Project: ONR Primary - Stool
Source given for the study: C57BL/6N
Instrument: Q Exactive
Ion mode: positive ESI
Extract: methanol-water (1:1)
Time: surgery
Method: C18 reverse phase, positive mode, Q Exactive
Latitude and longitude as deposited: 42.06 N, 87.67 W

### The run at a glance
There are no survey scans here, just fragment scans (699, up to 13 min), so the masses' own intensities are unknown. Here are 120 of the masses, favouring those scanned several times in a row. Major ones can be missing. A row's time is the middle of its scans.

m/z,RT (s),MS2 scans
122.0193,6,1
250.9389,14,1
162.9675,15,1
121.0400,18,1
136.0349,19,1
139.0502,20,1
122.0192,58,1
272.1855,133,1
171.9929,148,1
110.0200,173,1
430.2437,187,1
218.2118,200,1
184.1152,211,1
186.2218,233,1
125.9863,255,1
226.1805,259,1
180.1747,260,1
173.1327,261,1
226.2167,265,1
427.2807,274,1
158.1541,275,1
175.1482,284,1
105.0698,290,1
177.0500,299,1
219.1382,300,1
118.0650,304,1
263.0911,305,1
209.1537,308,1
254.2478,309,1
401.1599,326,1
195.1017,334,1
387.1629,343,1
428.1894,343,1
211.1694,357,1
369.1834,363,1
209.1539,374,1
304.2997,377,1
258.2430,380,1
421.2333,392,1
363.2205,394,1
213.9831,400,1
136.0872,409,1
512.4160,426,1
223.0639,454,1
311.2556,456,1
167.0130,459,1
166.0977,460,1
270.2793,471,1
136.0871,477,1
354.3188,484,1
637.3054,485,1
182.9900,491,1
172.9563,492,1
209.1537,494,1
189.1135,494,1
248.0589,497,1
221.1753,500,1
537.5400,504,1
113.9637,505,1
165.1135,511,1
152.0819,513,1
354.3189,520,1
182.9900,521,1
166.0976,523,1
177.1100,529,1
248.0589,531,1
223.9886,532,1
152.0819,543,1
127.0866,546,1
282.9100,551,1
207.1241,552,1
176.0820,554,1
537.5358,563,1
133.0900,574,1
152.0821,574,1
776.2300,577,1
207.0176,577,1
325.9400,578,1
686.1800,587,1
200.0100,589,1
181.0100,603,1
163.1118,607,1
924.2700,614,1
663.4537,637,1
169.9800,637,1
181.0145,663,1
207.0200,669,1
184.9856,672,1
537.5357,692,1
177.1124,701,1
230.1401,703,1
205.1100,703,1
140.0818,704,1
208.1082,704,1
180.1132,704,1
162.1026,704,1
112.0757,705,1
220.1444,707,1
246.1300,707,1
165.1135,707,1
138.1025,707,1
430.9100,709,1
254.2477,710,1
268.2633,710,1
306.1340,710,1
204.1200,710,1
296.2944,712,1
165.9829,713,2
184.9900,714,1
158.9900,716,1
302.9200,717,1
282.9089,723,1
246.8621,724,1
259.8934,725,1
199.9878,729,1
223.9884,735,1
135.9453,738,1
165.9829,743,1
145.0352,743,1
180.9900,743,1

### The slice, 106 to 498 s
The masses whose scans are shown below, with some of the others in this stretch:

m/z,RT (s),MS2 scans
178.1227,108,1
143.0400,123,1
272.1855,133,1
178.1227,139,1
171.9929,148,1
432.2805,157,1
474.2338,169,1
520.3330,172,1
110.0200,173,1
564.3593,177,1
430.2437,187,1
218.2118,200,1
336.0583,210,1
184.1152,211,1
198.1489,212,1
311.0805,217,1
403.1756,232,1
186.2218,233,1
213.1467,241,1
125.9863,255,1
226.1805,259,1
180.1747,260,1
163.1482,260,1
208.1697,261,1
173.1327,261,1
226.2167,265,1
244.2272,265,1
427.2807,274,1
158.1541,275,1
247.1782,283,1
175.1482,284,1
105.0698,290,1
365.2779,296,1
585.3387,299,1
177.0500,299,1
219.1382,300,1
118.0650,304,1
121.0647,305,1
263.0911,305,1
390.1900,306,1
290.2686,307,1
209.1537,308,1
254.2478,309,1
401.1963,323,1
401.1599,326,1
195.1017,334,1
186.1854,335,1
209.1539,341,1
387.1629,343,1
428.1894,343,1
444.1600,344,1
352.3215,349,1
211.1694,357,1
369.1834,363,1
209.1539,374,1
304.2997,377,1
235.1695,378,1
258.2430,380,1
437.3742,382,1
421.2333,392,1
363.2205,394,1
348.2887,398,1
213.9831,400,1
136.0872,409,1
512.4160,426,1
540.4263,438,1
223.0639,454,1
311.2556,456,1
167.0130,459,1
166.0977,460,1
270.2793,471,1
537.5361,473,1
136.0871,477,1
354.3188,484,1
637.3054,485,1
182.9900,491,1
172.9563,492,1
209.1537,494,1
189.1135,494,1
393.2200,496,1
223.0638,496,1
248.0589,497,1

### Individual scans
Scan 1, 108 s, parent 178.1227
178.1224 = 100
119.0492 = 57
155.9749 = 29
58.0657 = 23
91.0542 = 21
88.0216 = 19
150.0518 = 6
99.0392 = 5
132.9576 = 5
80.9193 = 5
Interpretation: Ion formula C11H16NO+; adduct and structure open.
Chance of each structure for C11H16NO [M]+:
  trimethyl(phenacyl)azanium, C[N+](C)(C)CC(=O)c1ccccc1: 23%
  (3-formylphenyl)methyl-trimethylazanium, C[N+](C)(C)Cc1cccc(C=O)c1: 18%
  (2-formylphenyl)methyl-trimethylazanium, C[N+](C)(C)Cc1ccccc1C=O: 17%
  (4-formylphenyl)methyl-trimethylazanium, C[N+](C)(C)Cc1ccc(C=O)cc1: 4%
  not listed: 38%
Annotated peaks:
  m/z 58.0657 C3H8N+ loss of C8H8O
  m/z 91.0542 C7H7+ loss of C4H9NO
  m/z 119.0492 C8H7O+ loss of C3H9N
  m/z 178.1224 precursor

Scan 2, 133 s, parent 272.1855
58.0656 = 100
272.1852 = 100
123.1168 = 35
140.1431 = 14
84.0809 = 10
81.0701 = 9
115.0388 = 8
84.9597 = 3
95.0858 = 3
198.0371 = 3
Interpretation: Ion C14H26NO4+, likely [M+H]+ of C14H25NO4; structure open. Likely class: Fatty Acyls.
Chance of each structure for C14H25NO4 [M+H]+:
  COC(=O)CCC(=O)OC1CC(C)(C)NC(C)(C)C1: 25%
  CC1(C)CC(OC(=O)CCCC(=O)O)CC(C)(C)N1: 23%
  CC(CC(=O)OC1CC(C)(C)NC(C)(C)C1)C(=O)O: 4%
  not listed: 48%
Annotated peaks:
  m/z 58.0656 C3H8N+
  m/z 81.0701 C6H9+ loss of C8H17NO4
  m/z 84.0809 C5H10N+ loss of C9H16O4
  m/z 115.0388 C5H7O3+ loss of C9H19NO
  m/z 123.1168 C9H15+ loss of C5H11NO4
  m/z 140.1431 C9H18N+ loss of C5H8O4
  m/z 272.1852 precursor

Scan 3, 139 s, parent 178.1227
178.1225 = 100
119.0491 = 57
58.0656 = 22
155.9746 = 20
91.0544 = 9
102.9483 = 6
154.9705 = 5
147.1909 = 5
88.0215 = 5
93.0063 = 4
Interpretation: Ion formula C11H16NO+; adduct and structure open.
Chance of each structure for C11H16NO [M]+:
  trimethyl(phenacyl)azanium, C[N+](C)(C)CC(=O)c1ccccc1: 23%
  (3-formylphenyl)methyl-trimethylazanium, C[N+](C)(C)Cc1cccc(C=O)c1: 18%
  (2-formylphenyl)methyl-trimethylazanium, C[N+](C)(C)Cc1ccccc1C=O: 17%
  (4-formylphenyl)methyl-trimethylazanium, C[N+](C)(C)Cc1ccc(C=O)cc1: 4%
  not listed: 38%
Annotated peaks:
  m/z 58.0656 C3H8N+ loss of C8H8O
  m/z 91.0544 C7H7+ loss of C4H9NO
  m/z 119.0491 C8H7O+ loss of C3H9N
  m/z 178.1225 precursor

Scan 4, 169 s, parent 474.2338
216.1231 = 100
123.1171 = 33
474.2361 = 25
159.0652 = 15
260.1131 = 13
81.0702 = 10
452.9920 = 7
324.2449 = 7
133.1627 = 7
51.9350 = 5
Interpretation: Ion formula probably C22H36NO10+.
Annotated peaks:
  m/z 81.0702 C6H9+
  m/z 123.1171 C9H15+
  m/z 159.0652 C7H11O4+
  m/z 216.1231 C10H18NO4+
  m/z 260.1131 C11H18NO6+
  m/z 474.2361 precursor

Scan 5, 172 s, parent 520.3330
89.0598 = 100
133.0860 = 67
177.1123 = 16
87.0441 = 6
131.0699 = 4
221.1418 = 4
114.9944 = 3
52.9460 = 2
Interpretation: [M+NH4]+ of undecaethylene glycol (C22H46O12); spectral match. OCCOCCOCCOCCOCCOCCOCCOCCOCCOCCOCCO. Belongs to Organic oxygen compounds / Organooxygen compounds.
Annotated peaks:
  m/z 87.0441 C4H7O2+
  m/z 89.0598 C4H9O2+ from *CCOCCO
  m/z 131.0699 C6H11O3+
  m/z 133.0860 C6H13O3+ from *CCOCCOCCO
  m/z 177.1123 C8H17O4+ from *CCOCCOCCOCCO

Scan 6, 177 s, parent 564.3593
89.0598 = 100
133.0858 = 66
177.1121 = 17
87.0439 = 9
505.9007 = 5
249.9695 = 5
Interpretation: [M+NH4]+ of C24H50O13: dodecaethylene glycol, OCCOCCOCCOCCOCCOCCOCCOCCOCCOCCOCCOCCO. Likely class: Organooxygen compounds.
Chance of each structure for C24H50O13 [M+NH4]+:
  dodecaethylene glycol, OCCOCCOCCOCCOCCOCCOCCOCCOCCOCCOCCOCCO: 97%
  not listed: 3%
Annotated peaks:
  m/z 87.0439 C4H7O2+
  m/z 89.0598 C4H9O2+ from *CCOCCO
  m/z 133.0858 C6H13O3+ from *CCOCCOCCO
  m/z 177.1121 C8H17O4+ from *CCOCCOCCOCCO

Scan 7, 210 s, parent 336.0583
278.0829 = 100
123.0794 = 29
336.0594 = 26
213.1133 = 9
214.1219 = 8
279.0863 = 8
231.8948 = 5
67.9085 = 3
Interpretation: No annotation.

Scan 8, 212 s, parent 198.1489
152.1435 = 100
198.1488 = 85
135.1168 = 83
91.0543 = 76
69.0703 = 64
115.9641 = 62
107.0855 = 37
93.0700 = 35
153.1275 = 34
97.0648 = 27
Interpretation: Ion formula C11H20NO2+; adduct and structure open.
Chance of each structure:
  azacyclododecane-2,12-dione, O=C1CCCCCCCCCC(=O)N1 as [M+H]+: 9%
  11-amino-11-oxoundecanoic acid, NC(=O)CCCCCCCCCC(=O)O as [M+H-H2O]+ (in silico): 3%
  not listed: 88%
Annotated peaks:
  m/z 69.0703 C5H9+ loss of C6H11NO2
  m/z 91.0543 C7H7+
  m/z 93.0700 C7H9+ loss of C4H11NO2
  m/z 97.0648 C6H9O+ loss of C5H11NO
  m/z 107.0855 C8H11+ loss of C3H9NO2
  m/z 135.1168 C10H15+ loss of CH5NO2
  m/z 152.1435 C10H18N+ loss of CH2O2
  m/z 153.1275 C10H17O+ loss of CH3NO
  m/z 198.1488 precursor

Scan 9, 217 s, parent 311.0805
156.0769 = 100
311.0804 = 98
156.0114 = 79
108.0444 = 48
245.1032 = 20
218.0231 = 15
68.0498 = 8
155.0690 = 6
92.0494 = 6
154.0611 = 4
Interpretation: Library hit: Sulfadimethoxine; C12H14N4O4S; [M+H]+; O=S(=O)(Nc1cc(OC)nc(OC)n1)c1ccc(N)cc1. The spectrum does not separate it from Sulfadoxine (COc1ncnc(NS(=O)(=O)c2ccc(N)cc2)c1OC). Class: Benzene and substituted derivatives.
Annotated peaks:
  m/z 92.0494 C6H6N+
  m/z 108.0444 C6H6NO+
  m/z 154.0611 C6H8N3O2+ loss of C6H7NO2S
  m/z 156.0114 C6H6NO2S+ loss of C6H9N3O2
  m/z 156.0769 C6H10N3O2+ loss of C6H5NO2S
  m/z 218.0231 C6H8N3O4S+ loss of C6H7N
  m/z 245.1032 C12H13N4O2+ loss of H2O2S
  m/z 311.0804 precursor

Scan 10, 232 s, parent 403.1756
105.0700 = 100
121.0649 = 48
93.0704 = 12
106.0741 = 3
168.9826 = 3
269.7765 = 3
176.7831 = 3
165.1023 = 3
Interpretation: Ion C22H27O7+, likely [M+H]+ of C22H26O7; structure open.
Chance of each structure for C22H26O7 [M+H]+:
  Cc1ccc(C2OC3COC(c4ccc(CO)cc4)OC3C(C(O)CO)O2)cc1 (in silico): 15%
  not listed: 85%
Annotated peaks:
  m/z 93.0704 C7H9+
  m/z 105.0700 C8H9+
  m/z 121.0649 C8H9O+

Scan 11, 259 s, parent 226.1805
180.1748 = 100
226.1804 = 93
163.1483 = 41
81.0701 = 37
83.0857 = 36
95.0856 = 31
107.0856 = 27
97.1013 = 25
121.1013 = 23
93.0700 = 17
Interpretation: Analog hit: FA 13:1;O2 | [M+H-H2O]+ | delta -0.9840 | +HN -O. Ion formula C13H24NO2+. Most simply O replaced by NH (such as acid to amide), position undetermined. The formula is firmer than the structure.
Annotated peaks:
  m/z 81.0701 C6H9+ loss of C7H15NO2
  m/z 83.0857 C6H11+ loss of C7H13NO2
  m/z 93.0700 C7H9+ loss of C6H15NO2
  m/z 95.0856 C7H11+ loss of C6H13NO2
  m/z 97.1013 C7H13+ loss of C6H11NO2
  m/z 107.0856 C8H11+ loss of C5H13NO2
  m/z 121.1013 C9H13+ loss of C4H11NO2
  m/z 163.1483 C12H19+ loss of CH5NO2
  m/z 180.1748 C12H22N+ loss of CH2O2
  m/z 226.1804 precursor

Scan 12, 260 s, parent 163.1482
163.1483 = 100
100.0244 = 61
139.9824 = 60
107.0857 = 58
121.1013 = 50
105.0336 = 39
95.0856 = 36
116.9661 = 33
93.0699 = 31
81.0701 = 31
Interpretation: Ion formula C12H19+; adduct and structure open. May be an in-source fragment.

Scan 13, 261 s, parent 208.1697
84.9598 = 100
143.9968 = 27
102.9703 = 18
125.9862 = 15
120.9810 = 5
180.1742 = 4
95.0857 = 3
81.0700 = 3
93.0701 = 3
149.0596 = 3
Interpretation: Ion formula C13H22NO+; adduct and structure open. Another ion of the same compound would help confirm this. Much of the strong signal is not assigned to this ion.

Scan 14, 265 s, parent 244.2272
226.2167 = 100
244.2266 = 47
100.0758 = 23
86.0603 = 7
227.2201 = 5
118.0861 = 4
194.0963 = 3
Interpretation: Ion C14H30NO2+, likely [M+H]+ of C14H29NO2; structure open.
Annotated peaks:
  m/z 86.0603 C4H8NO+ loss of C10H22O
  m/z 100.0758 C5H10NO+ loss of C9H20O
  m/z 226.2167 C14H28NO+ loss of H2O
  m/z 244.2266 precursor

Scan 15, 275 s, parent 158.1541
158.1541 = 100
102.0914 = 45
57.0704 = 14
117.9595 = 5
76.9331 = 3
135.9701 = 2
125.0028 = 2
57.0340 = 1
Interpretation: Ion C9H20NO+, likely [M+H]+ of C9H19NO; structure open.
Annotated peaks:
  m/z 57.0704 C4H9+ loss of C5H11NO
  m/z 102.0914 C5H12NO+ loss of C4H8
  m/z 158.1541 precursor

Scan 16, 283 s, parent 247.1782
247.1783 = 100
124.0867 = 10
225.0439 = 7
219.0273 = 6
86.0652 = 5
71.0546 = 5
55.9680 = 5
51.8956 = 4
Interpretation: Ion formula probably C13H24N2NaO+. Another ion of the same compound would help confirm this.

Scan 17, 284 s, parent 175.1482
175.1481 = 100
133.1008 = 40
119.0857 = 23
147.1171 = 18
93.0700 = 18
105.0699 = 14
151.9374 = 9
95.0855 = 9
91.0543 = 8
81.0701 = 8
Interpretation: Ion formula C13H19+; adduct and structure open.
Annotated peaks:
  m/z 81.0701 C6H9+ loss of C7H10
  m/z 91.0543 C7H7+ loss of C6H12
  m/z 93.0700 C7H9+ loss of C6H10
  m/z 95.0855 C7H11+ loss of C6H8
  m/z 105.0699 C8H9+ loss of C5H10
  m/z 119.0857 C9H11+ loss of C4H8
  m/z 133.1008 C10H13+ loss of C3H6
  m/z 147.1171 C11H15+ loss of C2H4
  m/z 175.1481 precursor

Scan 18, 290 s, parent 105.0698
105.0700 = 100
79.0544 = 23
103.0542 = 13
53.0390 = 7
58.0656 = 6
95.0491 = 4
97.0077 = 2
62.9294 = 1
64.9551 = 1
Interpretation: Ion formula C8H9+; adduct and structure open.
Annotated peaks:
  m/z 53.0390 C4H5+ loss of C4H4
  m/z 79.0544 C6H7+ loss of C2H2
  m/z 105.0700 precursor

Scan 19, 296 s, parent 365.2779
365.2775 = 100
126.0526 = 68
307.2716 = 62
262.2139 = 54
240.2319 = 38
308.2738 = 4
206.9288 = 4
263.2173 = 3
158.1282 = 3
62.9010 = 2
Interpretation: Lauramidopropyl betaine, CCCCCCCCCCCC(=O)NCCC[N+](C)(C)CC(=O)[O-] or a close isomer (C19H38N2O3, [M+Na]+). Likely class: Carboxylic acids and derivatives.
Annotated peaks:
  m/z 126.0526 C4H9NNaO2+
  m/z 240.2319 C15H30NO+ loss of C4H8NNaO2
  m/z 262.2139 C15H29NNaO+ loss of C4H9NO2
  m/z 307.2716 C17H36N2NaO+ loss of C2H2O2
  m/z 365.2775 precursor

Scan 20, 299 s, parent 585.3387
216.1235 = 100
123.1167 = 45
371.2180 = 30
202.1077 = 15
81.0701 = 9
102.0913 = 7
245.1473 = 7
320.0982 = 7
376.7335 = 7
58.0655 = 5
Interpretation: Ranked ion formulas (unconfirmed): C29H49N2O10+ 0.14.

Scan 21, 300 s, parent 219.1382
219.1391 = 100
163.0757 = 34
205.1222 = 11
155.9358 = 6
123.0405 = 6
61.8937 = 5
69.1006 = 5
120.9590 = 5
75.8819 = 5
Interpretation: Ion formula C14H19O2+; adduct and structure open.
Chance of each structure for C14H18O2 [M+H]+:
  5,6-diethoxy-2-methyl-1H-indene, CCOc1cc2c(cc1OCC)CC(C)=C2: 14%
  2,2,7-trimethyl-5,8-dimethylidene-3,4-dihydrochromen-6-ol, C=c1c(O)c(C)c(=C)c2c1CCC(C)(C)O2: 6%
  C=C(C)C(=O)c1ccc(OC(C)(C)C)cc1: 3%
  not listed: 77%
Annotated peaks:
  m/z 163.0757 C10H11O2+ loss of C4H8
  m/z 205.1222 C13H17O2+ loss of CH2
  m/z 219.1391 precursor

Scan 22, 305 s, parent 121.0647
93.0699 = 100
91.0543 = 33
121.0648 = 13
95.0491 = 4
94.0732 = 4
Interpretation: Ion formula C8H9O+; adduct and structure open. Likely class: Benzene and substituted derivatives.
Annotated peaks:
  m/z 91.0543 C7H7+ loss of CH2O
  m/z 93.0699 C7H9+ loss of CO
  m/z 95.0491 C6H7O+ loss of C2H2
  m/z 121.0648 precursor

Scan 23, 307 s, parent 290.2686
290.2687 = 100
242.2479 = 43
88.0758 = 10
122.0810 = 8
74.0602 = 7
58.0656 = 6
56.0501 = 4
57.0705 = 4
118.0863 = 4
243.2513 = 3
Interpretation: Ion C16H36NO3+, likely [M+H]+ of C16H35NO3; structure open. Likely class: Organonitrogen compounds.
Chance of each structure for C16H35NO3 [M+H]+:
  N,N-bis(2-hydroxyethyl)dodecan-1-amine oxide, CCCCCCCCCCCC[N+]([O-])(CCO)CCO: 49%
  not listed: 51%
Annotated peaks:
  m/z 56.0501 C3H6N+
  m/z 57.0705 C4H9+
  m/z 58.0656 C3H8N+
  m/z 74.0602 C3H8NO+
  m/z 88.0758 C4H10NO+
  m/z 118.0863 C5H12NO2+ loss of C11H24O
  m/z 122.0810 C4H12NO3+ loss of C12H24
  m/z 242.2479 C15H32NO+ loss of CH4O2
  m/z 290.2687 precursor

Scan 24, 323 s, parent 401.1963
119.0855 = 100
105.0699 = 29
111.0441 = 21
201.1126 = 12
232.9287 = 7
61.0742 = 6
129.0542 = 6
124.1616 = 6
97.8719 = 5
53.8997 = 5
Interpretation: Ion C23H29O6+, likely [M+H]+ of C23H28O6; structure open.
Chance of each structure for C23H28O6 [M+H]+:
  CCc1ccc(C2OC3COC(c4ccc(C)cc4)OC3C(C(O)CO)O2)cc1: 17%
  CCc1ccc(C2OCC3OC(c4ccc(C)cc4)OC(C(O)CO)C3O2)cc1: 13%
  Cc1ccc(C2OCC3OC(c4ccc(C)c(C)c4)OC(C(O)CO)C3O2)cc1: 10%
  Cc1ccc(C2OC3COC(c4ccc(C)c(C)c4)OC3C(C(O)CO)O2)cc1: 6%
  not listed: 54%
Annotated peaks:
  m/z 105.0699 C8H9+
  m/z 111.0441 C6H7O2+
  m/z 119.0855 C9H11+
  m/z 129.0542 C6H9O3+
  m/z 201.1126 C10H17O4+

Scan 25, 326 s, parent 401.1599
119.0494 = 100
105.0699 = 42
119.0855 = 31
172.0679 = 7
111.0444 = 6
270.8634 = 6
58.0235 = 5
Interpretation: Ion C22H25O7+, likely [M+H]+ of C22H24O7; structure open. Likely class: Benzene and substituted derivatives.
Annotated peaks:
  m/z 105.0699 C8H9+
  m/z 111.0444 C6H7O2+
  m/z 119.0494 C8H7O+
  m/z 119.0855 C9H11+

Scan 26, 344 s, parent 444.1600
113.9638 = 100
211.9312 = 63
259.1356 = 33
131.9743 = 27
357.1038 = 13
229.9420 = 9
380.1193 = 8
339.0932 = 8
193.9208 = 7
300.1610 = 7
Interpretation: Reads as iron adduct ion (FeC18H34N3O4S+).

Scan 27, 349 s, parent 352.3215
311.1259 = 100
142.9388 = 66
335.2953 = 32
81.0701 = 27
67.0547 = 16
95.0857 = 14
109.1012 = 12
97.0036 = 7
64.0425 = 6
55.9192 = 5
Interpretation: Ion formula C22H42NO2+; adduct and structure open. This scan alone may not settle the call. Much of the strong signal is not assigned to this ion.

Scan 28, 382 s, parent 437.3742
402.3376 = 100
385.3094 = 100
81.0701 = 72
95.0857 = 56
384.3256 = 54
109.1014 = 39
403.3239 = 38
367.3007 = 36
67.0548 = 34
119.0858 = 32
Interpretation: Losses from the precursor: H2O + NH3 to 402.3376. Ranked ion formulas (unconfirmed): C26H49N2O3+ 0.86. Top candidate: [M+H]+ of C26H48N2O3. If C26H49N2O3+: assigned product ions: 402.3376 C26H44NO2+, 384.3256 C26H42NO+, 119.0858 C9H11+, 109.1014 C8H13+, 95.0857 C7H11+, 81.0701 C6H9+, 67.0548 C5H7+.

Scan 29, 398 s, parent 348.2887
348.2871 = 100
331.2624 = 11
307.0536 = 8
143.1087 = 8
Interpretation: Ion formula C22H38NO2+; adduct and structure open.

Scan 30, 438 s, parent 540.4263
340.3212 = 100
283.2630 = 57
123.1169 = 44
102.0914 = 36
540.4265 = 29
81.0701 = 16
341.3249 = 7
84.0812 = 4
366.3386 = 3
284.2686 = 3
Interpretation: Ion C31H58NO6+, likely [M+H]+ of C31H57NO6; structure open. Likely class: Fatty Acyls.
Chance of each structure for C31H57NO6 [M+H]+:
  CCCCCCCCCCCCCCCC(=O)OCCN1C(C)(C)CC(OC(=O)CCC(=O)O)CC1(C)C (in silico): 23%
  not listed: 77%
Annotated peaks:
  m/z 81.0701 C6H9+
  m/z 84.0812 C5H10N+
  m/z 102.0914 C5H12NO+
  m/z 123.1169 C9H15+
  m/z 283.2630 C18H35O2+
  m/z 340.3212 C21H42NO2+
  m/z 540.4265 precursor

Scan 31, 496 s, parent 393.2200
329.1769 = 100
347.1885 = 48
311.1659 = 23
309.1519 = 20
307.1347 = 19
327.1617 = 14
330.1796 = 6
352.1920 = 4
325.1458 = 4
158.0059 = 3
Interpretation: Ranked ion formulas (unconfirmed): C24H29N2O3+ 0.10.

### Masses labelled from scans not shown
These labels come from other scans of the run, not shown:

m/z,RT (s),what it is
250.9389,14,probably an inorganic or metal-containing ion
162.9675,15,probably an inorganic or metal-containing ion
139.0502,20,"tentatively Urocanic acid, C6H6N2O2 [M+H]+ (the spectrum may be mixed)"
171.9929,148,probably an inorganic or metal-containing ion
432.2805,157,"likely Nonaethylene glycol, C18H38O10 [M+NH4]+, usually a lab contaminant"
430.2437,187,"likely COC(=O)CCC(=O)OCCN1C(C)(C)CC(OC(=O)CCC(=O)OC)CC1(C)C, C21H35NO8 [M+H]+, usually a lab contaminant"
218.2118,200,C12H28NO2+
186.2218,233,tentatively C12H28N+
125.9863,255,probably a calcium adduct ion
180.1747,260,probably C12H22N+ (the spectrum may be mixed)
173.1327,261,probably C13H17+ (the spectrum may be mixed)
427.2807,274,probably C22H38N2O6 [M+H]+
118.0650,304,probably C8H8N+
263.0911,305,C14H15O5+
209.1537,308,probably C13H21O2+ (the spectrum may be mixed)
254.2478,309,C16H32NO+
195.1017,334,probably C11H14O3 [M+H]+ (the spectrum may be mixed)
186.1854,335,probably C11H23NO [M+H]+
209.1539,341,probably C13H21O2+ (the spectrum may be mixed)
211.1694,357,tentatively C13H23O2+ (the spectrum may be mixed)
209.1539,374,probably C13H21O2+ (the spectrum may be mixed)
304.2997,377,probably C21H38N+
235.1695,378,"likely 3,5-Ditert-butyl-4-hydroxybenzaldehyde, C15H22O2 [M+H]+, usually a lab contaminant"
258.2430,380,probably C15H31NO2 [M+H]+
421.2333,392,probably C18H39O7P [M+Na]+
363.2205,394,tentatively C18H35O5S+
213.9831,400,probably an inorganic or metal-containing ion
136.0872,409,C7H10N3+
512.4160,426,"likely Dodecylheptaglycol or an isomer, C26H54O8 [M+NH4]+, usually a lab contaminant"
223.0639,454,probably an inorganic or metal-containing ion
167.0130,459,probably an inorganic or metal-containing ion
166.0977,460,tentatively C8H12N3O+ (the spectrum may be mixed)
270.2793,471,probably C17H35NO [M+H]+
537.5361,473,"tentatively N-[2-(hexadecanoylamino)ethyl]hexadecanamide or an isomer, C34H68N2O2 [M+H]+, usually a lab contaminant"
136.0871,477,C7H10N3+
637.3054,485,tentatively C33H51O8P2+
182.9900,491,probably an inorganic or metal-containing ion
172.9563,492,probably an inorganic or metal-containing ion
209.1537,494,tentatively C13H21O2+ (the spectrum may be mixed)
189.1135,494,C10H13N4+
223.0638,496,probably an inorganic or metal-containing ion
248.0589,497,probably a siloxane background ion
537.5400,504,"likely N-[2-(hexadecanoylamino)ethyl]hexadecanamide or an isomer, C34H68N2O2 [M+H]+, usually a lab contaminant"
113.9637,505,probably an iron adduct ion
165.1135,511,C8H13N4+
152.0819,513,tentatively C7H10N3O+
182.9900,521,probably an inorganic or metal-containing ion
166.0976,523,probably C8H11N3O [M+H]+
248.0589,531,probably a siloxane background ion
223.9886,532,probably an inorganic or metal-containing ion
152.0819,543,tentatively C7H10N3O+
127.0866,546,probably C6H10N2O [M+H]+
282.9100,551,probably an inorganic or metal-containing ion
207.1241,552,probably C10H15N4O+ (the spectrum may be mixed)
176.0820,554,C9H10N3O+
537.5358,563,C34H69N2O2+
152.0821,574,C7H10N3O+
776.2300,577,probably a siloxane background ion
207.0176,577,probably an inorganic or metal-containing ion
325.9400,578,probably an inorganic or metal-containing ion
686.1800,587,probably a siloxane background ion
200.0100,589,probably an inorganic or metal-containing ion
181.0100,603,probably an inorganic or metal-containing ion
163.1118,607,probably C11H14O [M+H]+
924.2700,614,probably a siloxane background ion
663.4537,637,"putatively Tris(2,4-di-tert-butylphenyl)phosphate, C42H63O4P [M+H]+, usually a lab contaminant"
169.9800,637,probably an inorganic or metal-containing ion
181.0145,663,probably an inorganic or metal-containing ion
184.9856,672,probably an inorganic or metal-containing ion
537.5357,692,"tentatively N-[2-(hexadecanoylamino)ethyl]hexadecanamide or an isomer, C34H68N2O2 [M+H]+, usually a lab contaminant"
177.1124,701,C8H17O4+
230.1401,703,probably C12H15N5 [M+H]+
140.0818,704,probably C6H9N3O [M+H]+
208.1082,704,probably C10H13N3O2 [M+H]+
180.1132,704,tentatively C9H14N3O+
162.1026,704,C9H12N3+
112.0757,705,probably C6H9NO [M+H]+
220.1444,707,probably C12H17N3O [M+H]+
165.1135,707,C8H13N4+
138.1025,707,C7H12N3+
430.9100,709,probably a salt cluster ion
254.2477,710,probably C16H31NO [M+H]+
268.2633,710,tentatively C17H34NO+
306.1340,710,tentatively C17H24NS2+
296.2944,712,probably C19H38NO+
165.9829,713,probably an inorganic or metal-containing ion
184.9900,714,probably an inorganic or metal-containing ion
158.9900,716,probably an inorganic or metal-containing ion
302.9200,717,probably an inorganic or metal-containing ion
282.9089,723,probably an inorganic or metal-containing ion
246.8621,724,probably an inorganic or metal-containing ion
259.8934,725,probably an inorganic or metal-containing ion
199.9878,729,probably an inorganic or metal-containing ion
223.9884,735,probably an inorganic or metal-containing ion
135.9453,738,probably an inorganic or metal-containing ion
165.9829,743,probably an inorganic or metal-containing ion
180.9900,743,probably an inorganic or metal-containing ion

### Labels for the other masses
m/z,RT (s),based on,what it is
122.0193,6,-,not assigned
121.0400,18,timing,probably [M+H-H2O]+ of the molecule that gives 139.0502 (tentatively Urocanic acid)
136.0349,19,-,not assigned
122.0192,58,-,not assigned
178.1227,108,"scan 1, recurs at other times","C11H16NO+ (perhaps background, or a peak's tail)"
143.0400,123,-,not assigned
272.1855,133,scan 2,probably C14H25NO4 [M+H]+
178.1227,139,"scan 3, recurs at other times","C11H16NO+ (perhaps background, or a peak's tail)"
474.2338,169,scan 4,tentatively C22H36NO10+
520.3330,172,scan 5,"putatively undecaethylene glycol, C22H46O12 [M+NH4]+, usually a lab contaminant"
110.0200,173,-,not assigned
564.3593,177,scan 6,"dodecaethylene glycol, C24H50O13 [M+NH4]+, usually a lab contaminant"
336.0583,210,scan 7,not assigned
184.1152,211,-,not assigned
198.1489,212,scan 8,C11H20NO2+
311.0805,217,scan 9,"putatively Sulfadimethoxine or an isomer, C12H14N4O4S [M+H]+, often an added standard"
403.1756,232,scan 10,probably C22H26O7 [M+H]+
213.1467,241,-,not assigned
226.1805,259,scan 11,C13H24NO2+
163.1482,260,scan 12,probably C12H19+
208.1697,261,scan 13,probably C13H22NO+ (the spectrum may be mixed)
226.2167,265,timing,probably [M+H-H2O]+ of the molecule that gives 244.2272 (C14H29NO2)
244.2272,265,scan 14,probably C14H29NO2 [M+H]+
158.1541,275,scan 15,probably C9H19NO [M+H]+
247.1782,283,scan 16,tentatively C13H24N2NaO+
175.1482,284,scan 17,C13H19+
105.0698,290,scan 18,C8H9+
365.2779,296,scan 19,"Lauramidopropyl betaine or an isomer, C19H38N2O3 [M+Na]+, usually a lab contaminant"
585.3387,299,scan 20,not assigned
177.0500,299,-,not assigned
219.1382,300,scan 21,C14H19O2+
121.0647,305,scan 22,C8H9O+
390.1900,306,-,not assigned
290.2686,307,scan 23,probably C16H35NO3 [M+H]+
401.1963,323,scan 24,probably C23H28O6 [M+H]+
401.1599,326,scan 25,probably C22H24O7 [M+H]+
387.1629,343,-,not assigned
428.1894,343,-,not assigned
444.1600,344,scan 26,probably an iron adduct ion
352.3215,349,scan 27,probably C22H42NO2+ (the spectrum may be mixed)
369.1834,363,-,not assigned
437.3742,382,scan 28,not assigned
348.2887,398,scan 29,probably C22H38NO2+
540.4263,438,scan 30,probably C31H57NO6 [M+H]+
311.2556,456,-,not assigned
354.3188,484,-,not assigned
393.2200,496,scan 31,not assigned
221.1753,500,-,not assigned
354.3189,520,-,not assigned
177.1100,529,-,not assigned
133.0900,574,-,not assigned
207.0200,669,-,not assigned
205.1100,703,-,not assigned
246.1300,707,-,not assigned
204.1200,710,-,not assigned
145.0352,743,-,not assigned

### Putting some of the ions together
- At 20 s, 2 masses probably come from one molecule, tentatively Urocanic acid (C6H6N2O2): 139.0502 [M+H]+ and 121.0400 [M+H-H2O]+.
- At 265 s, 2 masses probably come from one molecule, C14H29NO2: 244.2272 [M+H]+ and 226.2167 [M+H-H2O]+.